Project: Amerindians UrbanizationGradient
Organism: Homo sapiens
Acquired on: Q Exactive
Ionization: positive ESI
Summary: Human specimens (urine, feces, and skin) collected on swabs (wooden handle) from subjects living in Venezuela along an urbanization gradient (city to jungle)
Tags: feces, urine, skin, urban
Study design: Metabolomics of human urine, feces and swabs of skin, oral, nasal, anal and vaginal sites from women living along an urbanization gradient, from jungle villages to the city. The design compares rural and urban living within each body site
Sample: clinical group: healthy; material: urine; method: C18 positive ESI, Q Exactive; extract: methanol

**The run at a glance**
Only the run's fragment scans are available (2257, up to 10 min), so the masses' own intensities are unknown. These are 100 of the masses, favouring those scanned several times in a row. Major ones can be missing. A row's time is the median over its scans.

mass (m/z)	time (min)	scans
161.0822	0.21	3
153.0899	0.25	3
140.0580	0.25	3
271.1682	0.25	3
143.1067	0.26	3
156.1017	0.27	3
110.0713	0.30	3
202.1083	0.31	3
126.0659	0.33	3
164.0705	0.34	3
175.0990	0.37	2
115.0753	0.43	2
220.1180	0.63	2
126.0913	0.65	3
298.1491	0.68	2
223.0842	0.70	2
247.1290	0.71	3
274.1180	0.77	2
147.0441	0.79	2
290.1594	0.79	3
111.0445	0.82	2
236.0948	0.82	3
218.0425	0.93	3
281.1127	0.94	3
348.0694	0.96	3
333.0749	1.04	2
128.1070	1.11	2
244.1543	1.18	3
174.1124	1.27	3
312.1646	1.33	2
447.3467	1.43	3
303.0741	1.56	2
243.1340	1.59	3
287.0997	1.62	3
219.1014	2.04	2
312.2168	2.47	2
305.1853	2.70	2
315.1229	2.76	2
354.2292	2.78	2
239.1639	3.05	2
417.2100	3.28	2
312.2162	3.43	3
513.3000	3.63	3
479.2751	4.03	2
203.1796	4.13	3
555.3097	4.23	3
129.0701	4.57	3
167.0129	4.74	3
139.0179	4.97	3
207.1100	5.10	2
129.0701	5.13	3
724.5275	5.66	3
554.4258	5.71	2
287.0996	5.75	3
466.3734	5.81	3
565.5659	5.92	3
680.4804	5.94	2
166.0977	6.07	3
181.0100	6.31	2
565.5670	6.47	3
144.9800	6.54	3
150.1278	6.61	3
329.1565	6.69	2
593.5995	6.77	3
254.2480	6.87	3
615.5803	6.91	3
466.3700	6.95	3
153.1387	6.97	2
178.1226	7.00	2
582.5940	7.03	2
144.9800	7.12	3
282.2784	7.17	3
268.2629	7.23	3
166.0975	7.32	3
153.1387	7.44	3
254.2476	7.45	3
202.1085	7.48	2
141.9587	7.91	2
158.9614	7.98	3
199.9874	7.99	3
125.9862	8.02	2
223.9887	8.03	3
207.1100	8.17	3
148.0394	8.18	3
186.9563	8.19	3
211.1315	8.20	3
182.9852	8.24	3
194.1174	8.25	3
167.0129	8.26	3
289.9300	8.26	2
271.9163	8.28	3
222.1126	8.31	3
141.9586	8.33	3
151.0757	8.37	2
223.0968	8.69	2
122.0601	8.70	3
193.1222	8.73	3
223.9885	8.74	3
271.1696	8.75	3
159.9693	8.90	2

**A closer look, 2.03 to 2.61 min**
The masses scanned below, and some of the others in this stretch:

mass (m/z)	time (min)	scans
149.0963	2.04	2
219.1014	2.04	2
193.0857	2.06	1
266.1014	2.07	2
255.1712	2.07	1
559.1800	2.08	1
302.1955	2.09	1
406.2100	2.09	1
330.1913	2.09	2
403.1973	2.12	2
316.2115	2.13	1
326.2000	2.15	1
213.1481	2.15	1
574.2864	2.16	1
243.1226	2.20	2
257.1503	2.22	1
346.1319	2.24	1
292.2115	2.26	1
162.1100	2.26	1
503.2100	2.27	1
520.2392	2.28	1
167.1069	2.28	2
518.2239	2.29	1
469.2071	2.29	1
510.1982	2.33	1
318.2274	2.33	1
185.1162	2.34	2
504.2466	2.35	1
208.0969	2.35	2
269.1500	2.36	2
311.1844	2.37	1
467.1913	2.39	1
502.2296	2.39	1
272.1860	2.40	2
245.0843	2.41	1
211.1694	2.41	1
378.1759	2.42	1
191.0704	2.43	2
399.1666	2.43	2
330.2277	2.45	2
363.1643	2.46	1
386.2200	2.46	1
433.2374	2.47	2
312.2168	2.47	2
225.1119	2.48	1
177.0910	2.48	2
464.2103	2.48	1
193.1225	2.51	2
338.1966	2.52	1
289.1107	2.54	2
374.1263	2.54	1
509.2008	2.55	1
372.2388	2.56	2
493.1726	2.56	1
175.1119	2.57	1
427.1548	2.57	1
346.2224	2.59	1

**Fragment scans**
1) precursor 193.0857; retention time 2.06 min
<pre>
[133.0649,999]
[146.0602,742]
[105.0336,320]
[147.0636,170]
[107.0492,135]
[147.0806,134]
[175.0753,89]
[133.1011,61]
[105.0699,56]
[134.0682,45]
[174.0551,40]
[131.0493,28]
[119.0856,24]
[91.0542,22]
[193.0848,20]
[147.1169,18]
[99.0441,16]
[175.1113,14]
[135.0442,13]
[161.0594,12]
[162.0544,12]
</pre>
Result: Peaks explained: 133.0649 C9H9O+, 107.0492 C7H7O+, 105.0336 C7H5O+. C11H13O3+; most likely C11H12O3 as [M+H]+. No structure assigned.

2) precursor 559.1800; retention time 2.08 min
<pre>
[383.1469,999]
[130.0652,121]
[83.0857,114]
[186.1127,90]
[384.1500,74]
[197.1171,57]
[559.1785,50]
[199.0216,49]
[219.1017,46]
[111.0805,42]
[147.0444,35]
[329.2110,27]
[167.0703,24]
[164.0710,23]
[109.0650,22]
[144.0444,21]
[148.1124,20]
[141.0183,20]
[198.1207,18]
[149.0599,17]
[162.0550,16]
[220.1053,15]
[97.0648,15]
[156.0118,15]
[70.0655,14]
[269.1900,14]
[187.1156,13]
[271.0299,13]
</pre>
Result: Mass differences fit C6H8O6 to 383.1469. By mass alone: 130.0652 C9H8N+, 83.0857 C6H11+.

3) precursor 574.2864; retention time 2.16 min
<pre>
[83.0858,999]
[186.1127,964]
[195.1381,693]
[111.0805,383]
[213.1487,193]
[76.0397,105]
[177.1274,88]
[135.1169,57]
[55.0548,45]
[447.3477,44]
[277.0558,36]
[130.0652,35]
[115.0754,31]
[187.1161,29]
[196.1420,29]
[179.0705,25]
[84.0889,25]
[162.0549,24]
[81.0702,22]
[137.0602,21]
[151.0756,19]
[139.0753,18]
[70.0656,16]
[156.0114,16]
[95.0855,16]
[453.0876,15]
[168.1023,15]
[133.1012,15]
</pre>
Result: Ion formula probably C28H40N5O8+. This ion alone may not settle the call.

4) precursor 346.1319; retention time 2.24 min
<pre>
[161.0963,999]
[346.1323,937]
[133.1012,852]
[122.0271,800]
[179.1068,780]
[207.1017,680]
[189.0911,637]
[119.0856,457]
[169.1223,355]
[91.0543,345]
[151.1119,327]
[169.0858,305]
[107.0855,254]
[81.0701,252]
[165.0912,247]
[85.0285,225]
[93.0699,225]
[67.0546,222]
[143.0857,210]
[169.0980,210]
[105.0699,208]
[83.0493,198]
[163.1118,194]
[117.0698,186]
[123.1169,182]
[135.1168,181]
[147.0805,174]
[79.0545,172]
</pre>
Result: Peaks explained: 179.1068 C11H15O2+, 161.0963 C11H13O+, 133.1012 C10H13+, 122.0271 C3H8NO2S+. Ion formula C15H24NO6S+; adduct and structure open.

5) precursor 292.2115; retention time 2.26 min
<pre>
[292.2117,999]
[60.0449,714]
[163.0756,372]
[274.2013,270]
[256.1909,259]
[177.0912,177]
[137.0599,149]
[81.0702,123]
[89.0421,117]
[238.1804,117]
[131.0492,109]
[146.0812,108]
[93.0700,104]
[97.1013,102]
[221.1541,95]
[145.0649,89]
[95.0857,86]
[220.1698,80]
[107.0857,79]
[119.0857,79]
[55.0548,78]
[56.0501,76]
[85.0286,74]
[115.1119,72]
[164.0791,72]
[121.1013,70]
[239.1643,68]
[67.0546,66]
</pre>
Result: Assigned ions: 274.2013 C14H28NO4+, 256.1909 C14H26NO3+, 60.0449 C2H6NO+. C14H30NO5+; most likely C14H29NO5 as [M+H]+. No structure assigned.

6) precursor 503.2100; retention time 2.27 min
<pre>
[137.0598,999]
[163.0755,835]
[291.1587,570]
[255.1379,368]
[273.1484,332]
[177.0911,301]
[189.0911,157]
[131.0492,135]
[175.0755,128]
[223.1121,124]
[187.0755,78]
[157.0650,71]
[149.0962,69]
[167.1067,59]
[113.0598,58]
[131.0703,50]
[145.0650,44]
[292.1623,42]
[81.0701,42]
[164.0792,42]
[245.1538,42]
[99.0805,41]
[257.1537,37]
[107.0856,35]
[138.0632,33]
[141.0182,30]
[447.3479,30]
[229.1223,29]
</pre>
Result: Fragment formulas: 291.1587 C17H23O4+, 273.1484 C17H21O3+, 255.1379 C17H19O2+, 177.0911 C11H13O2+, 163.0755 C10H11O2+, 137.0598 C8H9O2+. C23H35O12+; most likely C23H34O12 as [M+H]+. No structure assigned.

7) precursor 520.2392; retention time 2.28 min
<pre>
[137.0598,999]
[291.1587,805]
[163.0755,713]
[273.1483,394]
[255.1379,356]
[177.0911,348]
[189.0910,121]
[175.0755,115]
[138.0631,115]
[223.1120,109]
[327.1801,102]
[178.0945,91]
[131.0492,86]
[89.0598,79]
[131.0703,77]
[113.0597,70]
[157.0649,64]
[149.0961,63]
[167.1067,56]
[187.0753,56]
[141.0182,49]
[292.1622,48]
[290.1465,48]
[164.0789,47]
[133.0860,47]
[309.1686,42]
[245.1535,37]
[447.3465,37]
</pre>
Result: Assigned ions: 291.1587 C17H23O4+, 273.1483 C17H21O3+, 163.0755 C10H11O2+, 137.0598 C8H9O2+. C23H38NO12+; most likely C23H34O12 as [M+NH4]+. No structure assigned.

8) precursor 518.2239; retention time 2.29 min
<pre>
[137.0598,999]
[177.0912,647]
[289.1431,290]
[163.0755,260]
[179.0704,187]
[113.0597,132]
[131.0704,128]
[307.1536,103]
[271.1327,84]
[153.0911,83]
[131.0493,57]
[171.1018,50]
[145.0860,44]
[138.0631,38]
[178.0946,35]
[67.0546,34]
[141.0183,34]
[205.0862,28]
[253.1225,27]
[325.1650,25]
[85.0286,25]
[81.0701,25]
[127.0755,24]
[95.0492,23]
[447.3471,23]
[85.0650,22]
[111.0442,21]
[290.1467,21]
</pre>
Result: C23H36NO12+; most likely C23H32O12 as [M+NH4]+. No structure assigned.

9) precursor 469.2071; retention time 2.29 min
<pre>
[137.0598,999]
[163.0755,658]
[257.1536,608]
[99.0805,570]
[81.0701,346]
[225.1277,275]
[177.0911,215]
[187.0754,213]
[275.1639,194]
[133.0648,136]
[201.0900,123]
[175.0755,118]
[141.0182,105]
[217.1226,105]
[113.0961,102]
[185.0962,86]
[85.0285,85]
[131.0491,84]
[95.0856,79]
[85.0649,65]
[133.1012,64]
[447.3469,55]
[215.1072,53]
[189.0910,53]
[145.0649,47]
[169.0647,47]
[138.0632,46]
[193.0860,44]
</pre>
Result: Peaks explained: 163.0755 C10H11O2+, 137.0598 C8H9O2+. Ion formula probably C23H33O10+.

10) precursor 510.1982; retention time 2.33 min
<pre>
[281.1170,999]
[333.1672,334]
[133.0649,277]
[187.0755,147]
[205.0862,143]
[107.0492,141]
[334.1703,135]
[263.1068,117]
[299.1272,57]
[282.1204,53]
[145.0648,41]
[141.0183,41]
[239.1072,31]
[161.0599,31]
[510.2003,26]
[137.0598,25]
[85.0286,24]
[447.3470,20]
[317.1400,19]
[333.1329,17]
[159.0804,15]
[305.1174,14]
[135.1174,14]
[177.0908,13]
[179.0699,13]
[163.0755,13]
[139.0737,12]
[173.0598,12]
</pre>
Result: Peaks explained: 281.1170 C18H17O3+, 205.0862 C12H13O3+, 187.0755 C12H11O2+, 133.0649 C9H9O+. C24H32NO11+; most likely C24H28O11 as [M+NH4]+. No structure assigned.

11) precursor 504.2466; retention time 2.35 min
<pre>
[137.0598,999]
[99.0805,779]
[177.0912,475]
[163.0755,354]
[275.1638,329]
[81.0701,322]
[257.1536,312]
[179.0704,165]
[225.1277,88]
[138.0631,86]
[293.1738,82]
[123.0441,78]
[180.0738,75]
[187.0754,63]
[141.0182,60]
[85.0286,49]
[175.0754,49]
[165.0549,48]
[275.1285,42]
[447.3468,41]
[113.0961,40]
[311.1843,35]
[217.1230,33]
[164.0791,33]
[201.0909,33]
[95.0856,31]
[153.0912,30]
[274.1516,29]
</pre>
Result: By mass alone: 99.0805 C6H11O+, 81.0701 C6H9+.

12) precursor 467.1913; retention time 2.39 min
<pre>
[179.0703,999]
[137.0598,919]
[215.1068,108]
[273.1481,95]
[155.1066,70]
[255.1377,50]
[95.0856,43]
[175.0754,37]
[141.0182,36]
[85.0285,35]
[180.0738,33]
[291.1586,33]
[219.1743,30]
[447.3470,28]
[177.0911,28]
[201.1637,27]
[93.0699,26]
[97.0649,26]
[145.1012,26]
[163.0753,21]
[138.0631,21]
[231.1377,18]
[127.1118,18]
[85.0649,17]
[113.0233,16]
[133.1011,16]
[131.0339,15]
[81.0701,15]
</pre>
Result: Fragment formulas: 273.1481 C17H21O3+, 215.1068 C14H15O2+, 179.0703 C10H11O3+, 137.0598 C8H9O2+. Ion formula probably C23H31O10+.

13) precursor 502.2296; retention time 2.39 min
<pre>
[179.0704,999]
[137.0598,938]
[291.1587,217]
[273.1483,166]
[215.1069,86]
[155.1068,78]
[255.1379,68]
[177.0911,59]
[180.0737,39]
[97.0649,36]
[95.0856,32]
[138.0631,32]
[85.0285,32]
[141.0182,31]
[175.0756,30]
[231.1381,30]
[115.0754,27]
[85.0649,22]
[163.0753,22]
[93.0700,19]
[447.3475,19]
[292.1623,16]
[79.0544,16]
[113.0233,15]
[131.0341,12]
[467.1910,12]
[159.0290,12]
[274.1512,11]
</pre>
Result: Fragment formulas: 179.0704 C10H11O3+, 137.0598 C8H9O2+. Ion formula probably C23H36NO11+.

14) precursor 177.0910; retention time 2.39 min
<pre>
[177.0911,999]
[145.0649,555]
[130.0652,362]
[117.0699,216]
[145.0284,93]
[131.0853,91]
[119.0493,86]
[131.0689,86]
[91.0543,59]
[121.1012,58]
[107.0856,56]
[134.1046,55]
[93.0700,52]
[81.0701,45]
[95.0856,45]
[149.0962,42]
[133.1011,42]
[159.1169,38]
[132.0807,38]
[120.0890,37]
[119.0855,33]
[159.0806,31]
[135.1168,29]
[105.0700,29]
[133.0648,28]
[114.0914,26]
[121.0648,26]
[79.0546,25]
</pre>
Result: Peaks explained: 145.0649 C10H9O+, 117.0699 C9H9+. Ion formula C11H13O2+; adduct and structure open. Possibly formed in the source.

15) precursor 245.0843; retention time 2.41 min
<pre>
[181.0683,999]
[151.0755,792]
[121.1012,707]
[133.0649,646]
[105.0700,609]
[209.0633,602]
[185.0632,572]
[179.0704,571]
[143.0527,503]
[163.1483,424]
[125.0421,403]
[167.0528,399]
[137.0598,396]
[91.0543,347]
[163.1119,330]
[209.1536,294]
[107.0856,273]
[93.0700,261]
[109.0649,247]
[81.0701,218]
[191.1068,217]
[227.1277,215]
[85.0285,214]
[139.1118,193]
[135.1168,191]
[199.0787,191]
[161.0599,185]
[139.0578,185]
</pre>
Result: Assigned product ions: 181.0683 C10H13OS+, 151.0755 C9H11O2+, 133.0649 C9H9O+, 121.1012 C9H13+. Ion formula C11H17O4S+; adduct and structure open.

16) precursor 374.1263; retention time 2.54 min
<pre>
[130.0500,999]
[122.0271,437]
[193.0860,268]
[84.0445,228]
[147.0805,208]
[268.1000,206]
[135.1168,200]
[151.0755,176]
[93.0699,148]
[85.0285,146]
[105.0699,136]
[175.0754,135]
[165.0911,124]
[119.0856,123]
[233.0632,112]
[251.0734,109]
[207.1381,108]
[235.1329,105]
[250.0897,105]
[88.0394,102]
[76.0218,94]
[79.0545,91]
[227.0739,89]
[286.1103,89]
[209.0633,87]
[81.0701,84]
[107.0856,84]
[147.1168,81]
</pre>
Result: Fragment formulas: 193.0860 C11H13O3+, 130.0500 C5H8NO3+, 122.0271 C3H8NO2S+, 84.0445 C4H6NO+. Ion formula C16H24NO7S+; adduct and structure open. Likely class: Carboxylic acids and derivatives.

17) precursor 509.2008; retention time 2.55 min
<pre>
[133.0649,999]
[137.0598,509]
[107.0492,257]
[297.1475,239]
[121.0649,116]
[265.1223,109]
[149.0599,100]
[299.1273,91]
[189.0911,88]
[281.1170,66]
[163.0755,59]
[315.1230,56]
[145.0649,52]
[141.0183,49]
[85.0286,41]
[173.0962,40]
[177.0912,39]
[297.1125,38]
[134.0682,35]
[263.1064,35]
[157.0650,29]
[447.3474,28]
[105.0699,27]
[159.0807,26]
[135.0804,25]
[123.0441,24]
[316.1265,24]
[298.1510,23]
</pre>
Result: Peaks explained: 137.0598 C8H9O2+, 133.0649 C9H9O+, 107.0492 C7H7O+. C25H33O11+; most likely C25H32O11 as [M+H]+. No structure assigned.

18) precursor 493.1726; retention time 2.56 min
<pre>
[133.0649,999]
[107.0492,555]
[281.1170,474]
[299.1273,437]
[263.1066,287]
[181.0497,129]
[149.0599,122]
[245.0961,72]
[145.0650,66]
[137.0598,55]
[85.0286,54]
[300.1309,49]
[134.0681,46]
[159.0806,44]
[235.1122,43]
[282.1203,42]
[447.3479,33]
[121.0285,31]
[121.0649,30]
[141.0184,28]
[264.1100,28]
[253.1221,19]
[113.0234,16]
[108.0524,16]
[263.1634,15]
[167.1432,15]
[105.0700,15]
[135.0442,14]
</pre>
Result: Fragments: 133.0649 C9H9O+, 107.0492 C7H7O+. C24H29O11+; most likely C24H28O11 as [M+H]+. No structure assigned. Likely class: Lignan glycosides.

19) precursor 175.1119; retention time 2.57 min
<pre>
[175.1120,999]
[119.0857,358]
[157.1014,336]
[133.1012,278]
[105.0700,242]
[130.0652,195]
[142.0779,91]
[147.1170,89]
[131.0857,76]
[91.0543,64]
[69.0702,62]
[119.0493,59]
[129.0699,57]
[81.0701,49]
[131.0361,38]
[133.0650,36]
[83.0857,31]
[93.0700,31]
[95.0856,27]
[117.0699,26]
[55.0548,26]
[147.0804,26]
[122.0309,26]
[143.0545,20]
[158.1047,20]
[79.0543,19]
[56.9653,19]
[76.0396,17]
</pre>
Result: Assigned ions: 157.1014 C12H13+, 133.1012 C10H13+, 119.0857 C9H11+. Ion formula C12H15O+; adduct and structure open.

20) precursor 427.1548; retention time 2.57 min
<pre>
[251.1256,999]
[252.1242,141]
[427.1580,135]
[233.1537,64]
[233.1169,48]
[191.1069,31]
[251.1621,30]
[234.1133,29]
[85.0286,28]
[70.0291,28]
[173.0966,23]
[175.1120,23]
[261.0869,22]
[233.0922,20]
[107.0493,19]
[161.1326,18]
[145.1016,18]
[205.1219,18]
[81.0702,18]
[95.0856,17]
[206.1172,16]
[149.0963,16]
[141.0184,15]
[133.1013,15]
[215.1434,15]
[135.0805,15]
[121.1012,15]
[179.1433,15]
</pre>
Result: Peaks explained: 251.1256 C12H20NaO4+, 233.1537 C15H21O2+. C18H28NaO10+; most likely C18H28O10 as [M+Na]+. No structure assigned.

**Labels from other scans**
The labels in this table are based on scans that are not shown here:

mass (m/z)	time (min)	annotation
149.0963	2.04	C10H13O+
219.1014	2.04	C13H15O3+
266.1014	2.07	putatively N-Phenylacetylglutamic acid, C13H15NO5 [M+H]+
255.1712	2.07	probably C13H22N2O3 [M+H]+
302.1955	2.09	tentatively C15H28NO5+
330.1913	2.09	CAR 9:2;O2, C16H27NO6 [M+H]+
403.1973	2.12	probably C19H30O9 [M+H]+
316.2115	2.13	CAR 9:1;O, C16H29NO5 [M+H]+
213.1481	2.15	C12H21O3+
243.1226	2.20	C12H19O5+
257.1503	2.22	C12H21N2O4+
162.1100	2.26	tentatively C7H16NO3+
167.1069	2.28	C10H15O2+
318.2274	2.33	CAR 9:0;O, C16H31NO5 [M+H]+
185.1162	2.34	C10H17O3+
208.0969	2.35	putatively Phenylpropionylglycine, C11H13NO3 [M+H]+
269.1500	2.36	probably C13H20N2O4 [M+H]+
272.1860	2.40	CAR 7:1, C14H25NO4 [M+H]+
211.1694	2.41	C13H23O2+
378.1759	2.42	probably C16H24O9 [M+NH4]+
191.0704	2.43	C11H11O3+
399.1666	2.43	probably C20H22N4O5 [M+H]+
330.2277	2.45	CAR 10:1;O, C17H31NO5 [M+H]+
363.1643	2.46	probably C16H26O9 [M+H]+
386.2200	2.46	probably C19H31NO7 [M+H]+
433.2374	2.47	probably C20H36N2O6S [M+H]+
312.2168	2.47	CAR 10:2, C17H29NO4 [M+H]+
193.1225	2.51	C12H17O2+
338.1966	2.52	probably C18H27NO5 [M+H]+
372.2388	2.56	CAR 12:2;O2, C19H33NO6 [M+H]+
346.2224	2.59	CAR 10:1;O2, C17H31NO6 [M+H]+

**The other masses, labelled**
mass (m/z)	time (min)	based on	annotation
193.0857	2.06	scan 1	probably C11H12O3 [M+H]+
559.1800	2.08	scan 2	no label
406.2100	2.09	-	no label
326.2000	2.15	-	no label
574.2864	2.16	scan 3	tentatively C28H40N5O8+
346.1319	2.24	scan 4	C15H24NO6S+
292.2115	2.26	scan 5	probably C14H29NO5 [M+H]+
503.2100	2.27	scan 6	probably C23H34O12 [M+H]+
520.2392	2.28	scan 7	probably C23H34O12 [M+NH4]+
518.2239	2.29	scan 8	probably C23H32O12 [M+NH4]+
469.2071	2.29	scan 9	tentatively C23H33O10+
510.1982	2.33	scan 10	probably C24H28O11 [M+NH4]+
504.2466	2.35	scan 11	no label
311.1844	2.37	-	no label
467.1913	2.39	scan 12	tentatively C23H31O10+
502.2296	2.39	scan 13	tentatively C23H36NO11+
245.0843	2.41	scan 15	C11H17O4S+
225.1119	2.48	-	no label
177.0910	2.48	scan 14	C11H13O2+
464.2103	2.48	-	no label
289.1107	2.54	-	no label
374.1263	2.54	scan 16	C16H24NO7S+
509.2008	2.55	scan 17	probably C25H32O11 [M+H]+
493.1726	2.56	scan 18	probably C24H28O11 [M+H]+
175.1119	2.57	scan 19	C12H15O+
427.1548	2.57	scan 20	probably C18H28O10 [M+Na]+